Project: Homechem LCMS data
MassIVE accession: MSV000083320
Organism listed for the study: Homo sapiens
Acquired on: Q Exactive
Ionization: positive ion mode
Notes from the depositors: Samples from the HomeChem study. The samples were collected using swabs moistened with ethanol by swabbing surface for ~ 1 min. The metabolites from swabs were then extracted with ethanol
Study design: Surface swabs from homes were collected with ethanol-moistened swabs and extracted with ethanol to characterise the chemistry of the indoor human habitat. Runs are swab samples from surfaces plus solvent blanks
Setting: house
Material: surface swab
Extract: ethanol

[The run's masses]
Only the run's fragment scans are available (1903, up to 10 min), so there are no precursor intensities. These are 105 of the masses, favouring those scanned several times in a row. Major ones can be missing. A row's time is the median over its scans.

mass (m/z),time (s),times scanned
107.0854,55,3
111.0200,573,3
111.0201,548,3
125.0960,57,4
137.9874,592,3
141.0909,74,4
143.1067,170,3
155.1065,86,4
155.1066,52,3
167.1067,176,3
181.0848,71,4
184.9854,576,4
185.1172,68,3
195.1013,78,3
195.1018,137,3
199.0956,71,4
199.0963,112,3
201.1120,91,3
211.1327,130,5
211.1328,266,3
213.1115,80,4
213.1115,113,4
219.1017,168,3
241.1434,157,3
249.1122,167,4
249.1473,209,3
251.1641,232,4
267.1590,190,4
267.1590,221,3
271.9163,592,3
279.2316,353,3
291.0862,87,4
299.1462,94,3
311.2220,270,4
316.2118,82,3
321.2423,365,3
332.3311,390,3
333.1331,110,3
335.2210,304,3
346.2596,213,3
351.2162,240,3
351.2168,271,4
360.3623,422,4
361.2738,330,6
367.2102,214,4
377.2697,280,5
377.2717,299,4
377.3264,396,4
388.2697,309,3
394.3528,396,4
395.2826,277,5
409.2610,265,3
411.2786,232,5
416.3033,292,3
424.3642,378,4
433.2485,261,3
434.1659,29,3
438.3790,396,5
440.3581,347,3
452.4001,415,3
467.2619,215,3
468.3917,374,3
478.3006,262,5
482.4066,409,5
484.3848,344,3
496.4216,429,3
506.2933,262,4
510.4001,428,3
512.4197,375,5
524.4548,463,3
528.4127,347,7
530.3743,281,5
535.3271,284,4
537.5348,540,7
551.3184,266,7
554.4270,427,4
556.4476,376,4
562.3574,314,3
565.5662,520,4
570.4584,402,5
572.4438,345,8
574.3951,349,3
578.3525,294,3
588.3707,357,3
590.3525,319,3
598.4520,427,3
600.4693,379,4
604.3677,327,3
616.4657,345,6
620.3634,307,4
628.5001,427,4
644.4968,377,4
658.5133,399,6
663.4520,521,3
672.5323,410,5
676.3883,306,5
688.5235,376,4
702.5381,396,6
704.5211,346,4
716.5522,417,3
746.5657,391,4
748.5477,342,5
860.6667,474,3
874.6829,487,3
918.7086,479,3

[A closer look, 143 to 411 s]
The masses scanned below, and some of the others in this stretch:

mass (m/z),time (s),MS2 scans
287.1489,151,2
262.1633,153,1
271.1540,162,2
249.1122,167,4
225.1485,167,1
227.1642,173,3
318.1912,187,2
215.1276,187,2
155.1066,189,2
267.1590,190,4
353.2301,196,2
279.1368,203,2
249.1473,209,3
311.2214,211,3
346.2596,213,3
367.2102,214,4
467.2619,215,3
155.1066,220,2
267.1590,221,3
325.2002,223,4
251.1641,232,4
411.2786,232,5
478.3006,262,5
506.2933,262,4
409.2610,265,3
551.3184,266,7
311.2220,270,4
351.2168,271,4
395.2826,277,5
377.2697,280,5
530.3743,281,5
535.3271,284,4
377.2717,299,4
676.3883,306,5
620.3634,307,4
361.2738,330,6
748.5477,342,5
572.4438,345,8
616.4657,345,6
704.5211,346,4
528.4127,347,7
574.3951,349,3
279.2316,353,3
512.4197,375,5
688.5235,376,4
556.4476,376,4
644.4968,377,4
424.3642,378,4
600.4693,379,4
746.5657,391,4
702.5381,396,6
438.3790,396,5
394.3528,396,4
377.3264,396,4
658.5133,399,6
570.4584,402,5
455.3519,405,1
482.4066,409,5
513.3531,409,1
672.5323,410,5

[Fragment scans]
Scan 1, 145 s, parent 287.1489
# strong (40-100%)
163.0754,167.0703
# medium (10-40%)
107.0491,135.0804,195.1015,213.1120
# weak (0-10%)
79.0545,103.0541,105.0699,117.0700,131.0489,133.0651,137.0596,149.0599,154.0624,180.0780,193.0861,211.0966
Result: Tentatively COc1cc(CCCO)cc(OC)c1OC(CO)CO (C14H22O6, [M+H]+). Class: Benzene and substituted derivatives.
Chance of each structure for C14H22O6 [M+H]+:
- COc1cc(CCCO)cc(OC)c1OC(CO)CO: 68%
- not listed: 32%
Peak assignments:
- 213.1120: C11H17O4+ loss of C3H6O2
- 211.0966: C11H15O4+ loss of C3H8O2
- 195.1015: C11H15O3+ loss of C3H8O3
- 193.0861: C11H13O3+
- 167.0703: C9H11O3+ loss of C5H12O3
- 135.0804: C9H11O+ loss of C5H12O5
- 107.0491: C7H7O+ loss of C7H16O5

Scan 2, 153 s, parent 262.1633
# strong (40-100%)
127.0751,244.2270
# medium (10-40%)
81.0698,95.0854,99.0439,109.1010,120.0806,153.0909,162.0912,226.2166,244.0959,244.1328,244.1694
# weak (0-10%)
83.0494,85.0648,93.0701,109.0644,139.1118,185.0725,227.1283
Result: Tentative composition C12H24NO5+. This spectrum alone may not be enough to confirm it.

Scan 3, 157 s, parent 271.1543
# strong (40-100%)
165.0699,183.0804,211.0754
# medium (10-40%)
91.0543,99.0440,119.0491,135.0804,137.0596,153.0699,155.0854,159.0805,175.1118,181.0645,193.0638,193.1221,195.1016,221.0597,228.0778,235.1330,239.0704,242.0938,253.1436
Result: Ion formula C14H23O5+; adduct and structure open. A better scan would help confirm this.
Peak assignments:
- 253.1436: C14H21O4+ loss of H2O
- 235.1330: C14H19O3+ loss of 2 H2O
- 195.1016: C11H15O3+ loss of C3H8O2
- 193.1221: C12H17O2+ loss of C2H6O3
- 183.0804: C13H11O+
- 175.1118: C12H15O+
- 159.0805: C11H11O+
- 155.0854: C12H11+
- 153.0699: C12H9+
- 137.0596: C8H9O2+ loss of C6H14O3
- 135.0804: C9H11O+ loss of C5H12O4
- 119.0491: C8H7O+
- 99.0440: C5H7O2+ loss of C9H16O3
- 91.0543: C7H7+ loss of C7H16O5

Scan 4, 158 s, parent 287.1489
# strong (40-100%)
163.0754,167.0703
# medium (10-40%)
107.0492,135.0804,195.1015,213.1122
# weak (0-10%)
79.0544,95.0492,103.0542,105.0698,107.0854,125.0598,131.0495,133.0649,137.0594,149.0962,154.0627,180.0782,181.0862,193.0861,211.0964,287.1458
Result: Tentatively COc1cc(CCCO)cc(OC)c1OC(CO)CO (C14H22O6, [M+H]+). Class: Benzene and substituted derivatives.
Chance of each structure for C14H22O6 [M+H]+:
- COc1cc(CCCO)cc(OC)c1OC(CO)CO: 68%
- not listed: 32%
Peak assignments:
- 287.1458: precursor
- 213.1122: C11H17O4+ loss of C3H6O2
- 211.0964: C11H15O4+ loss of C3H8O2
- 195.1015: C11H15O3+ loss of C3H8O3
- 193.0861: C11H13O3+
- 167.0703: C9H11O3+ loss of C5H12O3
- 135.0804: C9H11O+ loss of C5H12O5
- 107.0492: C7H7O+ loss of C7H16O5

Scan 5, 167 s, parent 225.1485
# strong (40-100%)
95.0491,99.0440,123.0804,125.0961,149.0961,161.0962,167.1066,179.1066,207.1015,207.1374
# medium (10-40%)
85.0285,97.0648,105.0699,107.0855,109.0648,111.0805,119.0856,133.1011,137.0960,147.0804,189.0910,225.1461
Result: C13H21O3+; most likely C13H20O3 as [M+H]+. No structure assigned.
Peak assignments:
- 225.1461: precursor
- 207.1374: C13H19O2+ loss of H2O
- 179.1066: C11H15O2+ loss of C2H6O
- 167.1066: C10H15O2+ loss of C3H6O
- 161.0962: C11H13O+
- 149.0961: C10H13O+ loss of C3H8O2
- 147.0804: C10H11O+
- 137.0960: C9H13O+ loss of C4H8O2
- 133.1011: C10H13+ loss of C3H8O3
- 125.0961: C8H13O+ loss of C5H8O2
- 119.0856: C9H11+ loss of C4H10O3
- 111.0805: C7H11O+ loss of C6H10O2
- 109.0648: C7H9O+ loss of C6H12O2
- 107.0855: C8H11+ loss of C5H10O3
- 105.0699: C8H9+ loss of C5H12O3
- 99.0440: C5H7O2+ loss of C8H14O
- 97.0648: C6H9O+ loss of C7H12O2
- 95.0491: C6H7O+ loss of C7H14O2
- 85.0285: C4H5O2+ loss of C9H16O

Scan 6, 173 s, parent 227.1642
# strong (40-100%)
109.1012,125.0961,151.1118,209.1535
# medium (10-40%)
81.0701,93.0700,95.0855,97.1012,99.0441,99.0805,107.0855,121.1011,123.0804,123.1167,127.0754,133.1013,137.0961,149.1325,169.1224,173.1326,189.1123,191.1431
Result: C13H23O3+; most likely C13H22O3 as [M+H]+. No structure assigned.
Chance of each structure for C13H22O3 [M+H]+:
- 6,6-dimethyl-2,5,10-undecanetrione, CC(=O)CCCC(C)(C)C(=O)CCC(C)=O: 19%
- not listed: 81%
Peak assignments:
- 209.1535: C13H21O2+ loss of H2O
- 191.1431: C13H19O+ loss of 2 H2O
- 173.1326: C13H17+ loss of 3 H2O
- 169.1224: C10H17O2+ loss of C3H6O
- 151.1118: C10H15O+ loss of C3H8O2
- 149.1325: C11H17+ loss of C2H6O3
- 137.0961: C9H13O+ loss of C4H10O2
- 133.1013: C10H13+
- 127.0754: C7H11O2+ loss of C6H12O
- 125.0961: C8H13O+ loss of C5H10O2
- 123.1167: C9H15+ loss of C4H8O3
- 121.1011: C9H13+ loss of C4H10O3
- 109.1012: C8H13+ loss of C5H10O3
- 107.0855: C8H11+ loss of C5H12O3
- 99.0805: C6H11O+ loss of C7H12O2
- 99.0441: C5H7O2+ loss of C8H16O
- 97.1012: C7H13+ loss of C6H10O3
- 95.0855: C7H11+ loss of C6H12O3
- 93.0700: C7H9+ loss of C6H14O3
- 81.0701: C6H9+ loss of C7H14O3

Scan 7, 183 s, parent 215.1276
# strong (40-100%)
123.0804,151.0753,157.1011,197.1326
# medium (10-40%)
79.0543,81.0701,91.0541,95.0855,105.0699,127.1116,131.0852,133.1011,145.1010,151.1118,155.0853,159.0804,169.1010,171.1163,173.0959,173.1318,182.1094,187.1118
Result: C11H19O4+; most likely C11H18O4 as [M+H]+. No structure assigned.
Peak assignments:
- 151.1118: C10H15O+ loss of CH2O2 + H2O
- 151.0753: C9H11O2+
- 133.1011: C10H13+
- 131.0852: C10H11+
- 127.1116: C8H15O+ loss of C3H4O3
- 105.0699: C8H9+
- 95.0855: C7H11+ loss of C4H8O4
- 91.0541: C7H7+
- 81.0701: C6H9+ loss of C5H10O4
- 79.0543: C6H7+ loss of C5H12O4

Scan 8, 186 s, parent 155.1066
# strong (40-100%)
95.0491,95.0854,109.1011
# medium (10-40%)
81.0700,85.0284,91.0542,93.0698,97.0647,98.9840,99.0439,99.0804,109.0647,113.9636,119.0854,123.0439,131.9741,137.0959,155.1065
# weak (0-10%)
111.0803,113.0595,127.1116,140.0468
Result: C9H15O2+; most likely C9H14O2 as [M+H]+. No structure assigned.
Peak assignments:
- 155.1065: precursor
- 137.0959: C9H13O+ loss of H2O
- 127.1116: C8H15O+ loss of CO
- 119.0854: C9H11+ loss of 2 H2O
- 113.0595: C6H9O2+ loss of C3H6
- 111.0803: C7H11O+ loss of C2H4O
- 109.1011: C8H13+ loss of CH2O2
- 109.0647: C7H9O+ loss of C2H6O
- 99.0804: C6H11O+ loss of C3H4O
- 99.0439: C5H7O2+ loss of C4H8
- 97.0647: C6H9O+ loss of C3H6O
- 95.0854: C7H11+ loss of C2H4O2
- 95.0491: C6H7O+ loss of C3H8O
- 93.0698: C7H9+ loss of C2H6O2
- 91.0542: C7H7+
- 85.0284: C4H5O2+ loss of C5H10
- 81.0700: C6H9+ loss of C3H6O2

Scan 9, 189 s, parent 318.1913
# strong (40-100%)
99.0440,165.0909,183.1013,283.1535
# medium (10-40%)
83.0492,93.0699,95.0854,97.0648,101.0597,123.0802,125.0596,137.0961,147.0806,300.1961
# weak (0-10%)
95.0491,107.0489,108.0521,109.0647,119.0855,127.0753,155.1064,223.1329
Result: C15H28NO6+; most likely C15H24O6 as [M+NH4]+. No structure assigned.
Peak assignments:
- 283.1535: C15H23O5+ loss of H2O + NH3
- 223.1329: C13H19O3+
- 183.1013: C10H15O3+ loss of C5H13NO3
- 165.0909: C10H13O2+
- 155.1064: C9H15O2+ loss of C6H13NO4
- 147.0806: C10H11O+
- 137.0961: C9H13O+ loss of C6H15NO5
- 127.0753: C7H11O2+ loss of C8H17NO4
- 125.0596: C7H9O2+ loss of C8H19NO4
- 119.0855: C9H11+
- 109.0647: C7H9O+
- 107.0489: C7H7O+
- 101.0597: C5H9O2+
- 99.0440: C5H7O2+
- 97.0648: C6H9O+
- 95.0854: C7H11+
- 95.0491: C6H7O+
- 93.0699: C7H9+
- 83.0492: C5H7O+

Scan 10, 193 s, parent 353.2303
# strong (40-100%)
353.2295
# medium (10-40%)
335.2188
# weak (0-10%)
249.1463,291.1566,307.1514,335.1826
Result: Tentative composition C18H34NaO5+.
Peak assignments:
- 353.2295: precursor
- 335.2188: C18H32NaO4+ loss of H2O
- 249.1463: C13H22NaO3+ loss of C5H12O2

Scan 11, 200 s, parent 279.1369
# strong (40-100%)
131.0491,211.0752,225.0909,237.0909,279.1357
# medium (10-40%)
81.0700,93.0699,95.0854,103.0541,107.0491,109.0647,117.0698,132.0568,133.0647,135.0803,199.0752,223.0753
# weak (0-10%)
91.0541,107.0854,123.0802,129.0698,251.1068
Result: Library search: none. Tentative formulas, best first: C19H19O2+ 0.84; C11H23N2O4S+ 0.11. Assuming C19H19O2+: assigned product ions: 251.1068 C17H15O2+, 237.0909 C16H13O2+, 225.0909 C15H13O2+, 223.0753 C15H11O2+, 211.0752 C14H11O2+, 199.0752 C13H11O2+, 135.0803 C9H11O+, 133.0647 C9H9O+, 131.0491 C9H7O+, 129.0698 C10H9+, 117.0698 C9H9+, 109.0647 C7H9O+, 107.0854 C8H11+, 107.0491 C7H7O+, 103.0541 C8H7+, 95.0854 C7H11+, 93.0699 C7H9+, 91.0541 C7H7+, 81.0700 C6H9+. Precursor loses C3H6 to 237.0909, C4H8 to 223.0753, C5H8 to 211.0752.

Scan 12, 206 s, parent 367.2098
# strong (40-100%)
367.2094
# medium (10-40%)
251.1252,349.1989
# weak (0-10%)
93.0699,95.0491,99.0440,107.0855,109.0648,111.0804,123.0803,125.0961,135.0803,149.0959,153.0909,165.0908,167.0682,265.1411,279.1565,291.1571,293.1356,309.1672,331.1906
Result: Reads as magnesium adduct ion (MgC16H36O5Cl+).

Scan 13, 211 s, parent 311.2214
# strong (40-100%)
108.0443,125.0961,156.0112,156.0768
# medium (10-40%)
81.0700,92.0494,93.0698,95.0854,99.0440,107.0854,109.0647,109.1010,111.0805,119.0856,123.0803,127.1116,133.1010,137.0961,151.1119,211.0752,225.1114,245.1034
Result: Ion formula C18H31O4+; adduct and structure open. A better scan would help confirm this.
Peak assignments:
- 225.1114: C12H17O4+ loss of C6H14
- 151.1119: C10H15O+ loss of C8H16O3
- 137.0961: C9H13O+ loss of C9H18O3
- 133.1010: C10H13+ loss of C8H18O4
- 127.1116: C8H15O+ loss of C10H16O3
- 125.0961: C8H13O+ loss of C10H18O3
- 119.0856: C9H11+ loss of C9H20O4
- 111.0805: C7H11O+
- 109.1010: C8H13+
- 109.0647: C7H9O+
- 107.0854: C8H11+
- 99.0440: C5H7O2+
- 95.0854: C7H11+
- 93.0698: C7H9+
- 81.0700: C6H9+

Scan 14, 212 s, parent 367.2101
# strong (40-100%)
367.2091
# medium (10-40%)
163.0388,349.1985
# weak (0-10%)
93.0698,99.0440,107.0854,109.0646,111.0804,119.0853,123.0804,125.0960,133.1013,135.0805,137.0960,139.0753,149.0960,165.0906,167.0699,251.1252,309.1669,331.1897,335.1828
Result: Ion formula C20H31O6+; adduct and structure open. A better scan would help confirm this.
Peak assignments:
- 367.2091: precursor
- 331.1897: C20H27O4+ loss of 2 H2O
- 167.0699: C9H11O3+
- 165.0906: C10H13O2+
- 163.0388: C9H7O3+
- 149.0960: C10H13O+
- 139.0753: C8H11O2+
- 137.0960: C9H13O+
- 135.0805: C9H11O+
- 133.1013: C10H13+
- 125.0960: C8H13O+
- 119.0853: C9H11+
- 111.0804: C7H11O+
- 109.0646: C7H9O+
- 107.0854: C8H11+
- 99.0440: C5H7O2+
- 93.0698: C7H9+

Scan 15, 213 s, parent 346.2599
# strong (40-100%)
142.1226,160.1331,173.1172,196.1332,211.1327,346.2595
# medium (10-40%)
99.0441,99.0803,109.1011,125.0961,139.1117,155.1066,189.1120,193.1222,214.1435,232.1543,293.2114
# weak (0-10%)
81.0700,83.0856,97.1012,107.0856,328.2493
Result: C18H36NO5+; most likely C18H35NO5 as [M+H]+. No structure assigned.
Peak assignments:
- 346.2595: precursor
- 328.2493: C18H34NO4+ loss of H2O
- 293.2114: C18H29O3+ loss of 2 H2O + NH3
- 232.1543: C11H22NO4+ loss of C7H14O
- 214.1435: C11H20NO3+ loss of C7H16O2
- 189.1120: C9H17O4+ loss of C9H19NO
- 173.1172: C9H17O3+ loss of C9H19NO2
- 160.1331: C8H18NO2+ loss of C10H18O3
- 155.1066: C9H15O2+ loss of C9H21NO3
- 142.1226: C8H16NO+
- 139.1117: C9H15O+
- 125.0961: C8H13O+
- 109.1011: C8H13+
- 107.0856: C8H11+
- 99.0803: C6H11O+
- 99.0441: C5H7O2+
- 97.1012: C7H13+
- 83.0856: C6H11+
- 81.0700: C6H9+

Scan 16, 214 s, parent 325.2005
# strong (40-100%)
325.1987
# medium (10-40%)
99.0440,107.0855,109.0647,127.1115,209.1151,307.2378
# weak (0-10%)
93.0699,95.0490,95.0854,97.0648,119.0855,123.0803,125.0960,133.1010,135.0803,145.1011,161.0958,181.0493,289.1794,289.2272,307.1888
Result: Ion formula C18H29O5+; adduct and structure open.
Peak assignments:
- 325.1987: precursor
- 307.1888: C18H27O4+ loss of H2O
- 289.1794: C18H25O3+ loss of 2 H2O
- 181.0493: C9H9O4+ loss of C9H20O
- 161.0958: C11H13O+ loss of C7H16O4
- 145.1011: C11H13+ loss of C7H16O5
- 135.0803: C9H11O+ loss of C9H18O4
- 133.1010: C10H13+ loss of C8H16O5
- 127.1115: C8H15O+ loss of C10H14O4
- 125.0960: C8H13O+
- 119.0855: C9H11+
- 109.0647: C7H9O+
- 107.0855: C8H11+
- 99.0440: C5H7O2+
- 97.0648: C6H9O+
- 95.0854: C7H11+
- 95.0490: C6H7O+
- 93.0699: C7H9+

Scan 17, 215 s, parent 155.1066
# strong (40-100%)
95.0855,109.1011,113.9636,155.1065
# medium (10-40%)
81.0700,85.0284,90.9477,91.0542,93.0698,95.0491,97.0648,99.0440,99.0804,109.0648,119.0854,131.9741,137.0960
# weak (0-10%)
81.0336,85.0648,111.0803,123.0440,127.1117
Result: C9H15O2+; most likely C9H14O2 as [M+H]+. No structure assigned.
Chance of each structure for C9H14O2 [M+H]+:
- 4-Oxo-2-nonenal, CCCCCC(=O)C=CC=O: 8%
- 5-pentyl-3H-furan-2-one, CCCCCC1=CCC(=O)O1: 8%
- 2-propan-2-ylcyclohexane-1,4-dione, CC(C)C1CC(=O)CCC1=O: 3%
- not listed: 81%
Peak assignments:
- 155.1065: precursor
- 137.0960: C9H13O+ loss of H2O
- 127.1117: C8H15O+ loss of CO
- 119.0854: C9H11+ loss of 2 H2O
- 111.0803: C7H11O+ loss of C2H4O
- 109.1011: C8H13+ loss of CH2O2
- 109.0648: C7H9O+ loss of C2H6O
- 99.0804: C6H11O+ loss of C3H4O
- 99.0440: C5H7O2+ loss of C4H8
- 97.0648: C6H9O+ loss of C3H6O
- 95.0855: C7H11+ loss of C2H4O2
- 95.0491: C6H7O+ loss of C3H8O
- 93.0698: C7H9+ loss of C2H6O2
- 91.0542: C7H7+
- 85.0648: C5H9O+ loss of C4H6O
- 85.0284: C4H5O2+ loss of C5H10
- 81.0700: C6H9+ loss of C3H6O2
- 81.0336: C5H5O+ loss of C4H10O

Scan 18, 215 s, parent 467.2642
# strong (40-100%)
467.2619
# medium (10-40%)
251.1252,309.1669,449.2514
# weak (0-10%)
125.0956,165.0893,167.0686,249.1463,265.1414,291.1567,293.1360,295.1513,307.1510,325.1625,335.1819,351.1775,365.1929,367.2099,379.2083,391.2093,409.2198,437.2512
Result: Tentative composition C23H40NaO8+. A better scan would help confirm this.
Peak assignments:
- 467.2619: precursor
- 449.2514: C23H38NaO7+ loss of H2O
- 437.2512: C22H38NaO7+ loss of CH2O
- 379.2083: C19H32NaO6+ loss of C4H8O2
- 365.1929: C18H30NaO6+ loss of C5H10O2
- 351.1775: C17H28NaO6+ loss of C6H12O2
- 335.1819: C17H28NaO5+ loss of C6H12O3
- 325.1625: C15H26NaO6+ loss of C8H14O2
- 309.1669: C15H26NaO5+ loss of C8H14O3
- 307.1510: C15H24NaO5+ loss of C8H16O3
- 295.1513: C14H24NaO5+ loss of C9H16O3
- 293.1360: C14H22NaO5+ loss of C9H18O3
- 291.1567: C15H24NaO4+ loss of C8H16O4
- 265.1414: C13H22NaO4+
- 251.1252: C12H20NaO4+
- 249.1463: C13H22NaO3+
- 167.0686: C7H12NaO3+
- 165.0893: C8H14NaO2+
- 125.0956: C8H13O+

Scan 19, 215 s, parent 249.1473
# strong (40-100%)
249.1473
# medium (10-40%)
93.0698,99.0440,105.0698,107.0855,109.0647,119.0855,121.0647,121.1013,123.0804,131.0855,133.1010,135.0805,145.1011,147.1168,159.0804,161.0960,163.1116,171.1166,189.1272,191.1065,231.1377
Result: Ion formula C15H21O3+; adduct and structure open. A better scan would help confirm this.
Peak assignments:
- 249.1473: precursor
- 231.1377: C15H19O2+ loss of H2O
- 191.1065: C12H15O2+ loss of C3H6O
- 189.1272: C13H17O+ loss of C2H4O2
- 171.1166: C13H15+ loss of C2H6O3
- 163.1116: C11H15O+ loss of C4H6O2
- 161.0960: C11H13O+ loss of C4H8O2
- 159.0804: C11H11O+ loss of C4H10O2
- 147.1168: C11H15+ loss of C4H6O3
- 145.1011: C11H13+ loss of C4H8O3
- 135.0805: C9H11O+ loss of C6H10O2
- 133.1010: C10H13+ loss of C5H8O3
- 131.0855: C10H11+ loss of C5H10O3
- 121.1013: C9H13+ loss of C6H8O3
- 121.0647: C8H9O+ loss of C7H12O2
- 119.0855: C9H11+ loss of C6H10O3
- 109.0647: C7H9O+ loss of C8H12O2
- 107.0855: C8H11+ loss of C7H10O3
- 105.0698: C8H9+ loss of C7H12O3
- 99.0440: C5H7O2+ loss of C10H14O
- 93.0698: C7H9+ loss of C8H12O3

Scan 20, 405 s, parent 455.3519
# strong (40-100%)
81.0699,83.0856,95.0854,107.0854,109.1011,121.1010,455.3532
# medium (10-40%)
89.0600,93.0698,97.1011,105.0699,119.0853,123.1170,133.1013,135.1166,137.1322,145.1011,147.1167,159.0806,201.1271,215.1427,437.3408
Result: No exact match. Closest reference: Ergosterol peroxide, CC(C)C(C)C=CC(C)C1CCC2C1(C)CCC1C23C=CC2(CC(O)CCC12C)OO3 ([M+H]+ 429.3363), shifted by +26.0157 (+C2H2). (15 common, 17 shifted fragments) That gives C30H46O3 ([M+H]+). Treat the relationship as a lead only.
Peak assignments:
- 455.3532: precursor
- 437.3408: C30H45O2+ loss of H2O
- 215.1427: C15H19O+
- 201.1271: C14H17O+
- 147.1167: C11H15+
- 145.1011: C11H13+
- 137.1322: C10H17+
- 135.1166: C10H15+
- 133.1013: C10H13+
- 123.1170: C9H15+
- 121.1010: C9H13+
- 119.0853: C9H11+
- 109.1011: C8H13+
- 107.0854: C8H11+
- 105.0699: C8H9+
- 97.1011: C7H13+
- 95.0854: C7H11+
- 93.0698: C7H9+
- 83.0856: C6H11+
- 81.0699: C6H9+

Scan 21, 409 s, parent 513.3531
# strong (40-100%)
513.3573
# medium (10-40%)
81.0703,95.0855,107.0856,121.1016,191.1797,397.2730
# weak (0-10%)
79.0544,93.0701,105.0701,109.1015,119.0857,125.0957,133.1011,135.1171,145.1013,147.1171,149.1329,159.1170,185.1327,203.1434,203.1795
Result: C30H50NaO5+; most likely C30H50O5 as [M+Na]+. No structure assigned.
Peak assignments:
- 513.3573: precursor
- 397.2730: C24H38NaO3+ loss of C6H12O2
- 203.1795: C15H23+
- 203.1434: C14H19O+
- 191.1797: C14H23+
- 185.1327: C14H17+
- 159.1170: C12H15+
- 149.1329: C11H17+
- 147.1171: C11H15+
- 145.1013: C11H13+
- 135.1171: C10H15+
- 133.1011: C10H13+
- 125.0957: C8H13O+
- 121.1016: C9H13+
- 119.0857: C9H11+
- 109.1015: C8H13+
- 107.0856: C8H11+
- 105.0701: C8H9+
- 95.0855: C7H11+
- 93.0701: C7H9+
- 81.0703: C6H9+
- 79.0544: C6H7+

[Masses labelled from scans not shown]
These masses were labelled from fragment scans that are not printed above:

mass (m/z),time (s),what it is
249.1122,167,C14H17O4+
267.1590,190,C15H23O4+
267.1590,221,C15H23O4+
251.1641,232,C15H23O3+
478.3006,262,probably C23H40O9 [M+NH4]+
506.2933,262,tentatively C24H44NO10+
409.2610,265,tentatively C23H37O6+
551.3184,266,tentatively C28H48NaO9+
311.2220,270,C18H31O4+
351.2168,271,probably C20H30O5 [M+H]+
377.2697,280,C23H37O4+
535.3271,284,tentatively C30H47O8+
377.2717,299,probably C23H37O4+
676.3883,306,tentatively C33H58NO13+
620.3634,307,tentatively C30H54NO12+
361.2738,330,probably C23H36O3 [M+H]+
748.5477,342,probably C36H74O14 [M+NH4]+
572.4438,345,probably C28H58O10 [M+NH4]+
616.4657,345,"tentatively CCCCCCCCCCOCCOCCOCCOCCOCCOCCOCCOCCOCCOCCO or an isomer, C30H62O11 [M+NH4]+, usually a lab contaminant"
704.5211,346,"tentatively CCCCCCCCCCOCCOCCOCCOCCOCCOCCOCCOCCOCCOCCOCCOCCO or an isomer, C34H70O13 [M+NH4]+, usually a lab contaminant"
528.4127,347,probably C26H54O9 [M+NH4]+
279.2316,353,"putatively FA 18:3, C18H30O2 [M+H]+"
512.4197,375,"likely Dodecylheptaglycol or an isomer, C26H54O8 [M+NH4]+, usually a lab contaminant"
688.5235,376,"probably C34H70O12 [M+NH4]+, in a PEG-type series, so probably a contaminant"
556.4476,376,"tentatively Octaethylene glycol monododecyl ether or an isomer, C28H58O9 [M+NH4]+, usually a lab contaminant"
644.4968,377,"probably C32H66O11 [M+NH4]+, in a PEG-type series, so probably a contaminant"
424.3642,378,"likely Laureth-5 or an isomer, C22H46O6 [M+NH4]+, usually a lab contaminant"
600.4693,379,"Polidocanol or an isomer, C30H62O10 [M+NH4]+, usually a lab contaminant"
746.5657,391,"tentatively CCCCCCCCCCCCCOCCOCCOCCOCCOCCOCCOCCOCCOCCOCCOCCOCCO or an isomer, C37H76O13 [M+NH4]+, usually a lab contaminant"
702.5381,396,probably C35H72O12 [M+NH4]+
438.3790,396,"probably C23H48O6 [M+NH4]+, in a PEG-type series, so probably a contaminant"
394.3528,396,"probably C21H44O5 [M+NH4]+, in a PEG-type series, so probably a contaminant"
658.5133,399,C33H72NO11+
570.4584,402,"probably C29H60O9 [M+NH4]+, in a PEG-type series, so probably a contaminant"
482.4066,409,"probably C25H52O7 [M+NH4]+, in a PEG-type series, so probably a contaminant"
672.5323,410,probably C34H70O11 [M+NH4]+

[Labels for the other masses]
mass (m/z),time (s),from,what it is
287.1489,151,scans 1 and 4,"tentatively COc1cc(CCCO)cc(OC)c1OC(CO)CO, C14H22O6 [M+H]+"
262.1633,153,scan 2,tentatively C12H24NO5+
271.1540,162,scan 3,probably C14H23O5+
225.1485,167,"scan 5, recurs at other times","probably C13H20O3 [M+H]+ (perhaps background, or a peak's tail)"
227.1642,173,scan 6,probably C13H22O3 [M+H]+
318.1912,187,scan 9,probably C15H24O6 [M+NH4]+
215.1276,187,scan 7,probably C11H18O4 [M+H]+
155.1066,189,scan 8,probably C9H14O2 [M+H]+
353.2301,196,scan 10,tentatively C18H34NaO5+
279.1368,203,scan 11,unassigned
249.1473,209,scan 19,probably C15H21O3+
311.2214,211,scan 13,probably C18H31O4+
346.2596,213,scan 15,probably C18H35NO5 [M+H]+
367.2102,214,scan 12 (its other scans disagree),probably a magnesium adduct ion
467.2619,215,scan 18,tentatively C23H40NaO8+
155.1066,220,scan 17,probably C9H14O2 [M+H]+
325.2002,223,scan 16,C18H29O5+
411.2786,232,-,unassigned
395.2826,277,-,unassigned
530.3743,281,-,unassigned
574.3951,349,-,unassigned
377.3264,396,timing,"probably [M+H]+ of the molecule that gives 394.3528 (C21H44O5), in a PEG-type series, so probably a contaminant"
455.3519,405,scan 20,probably C30H46O3 [M+H]+
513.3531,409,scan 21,probably C30H50O5 [M+Na]+

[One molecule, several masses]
- At 396 s, 2 masses probably come from one molecule, C21H44O5, in a PEG-type series, so probably a contaminant: 394.3528 [M+NH4]+ and 377.3264 [M+H]+.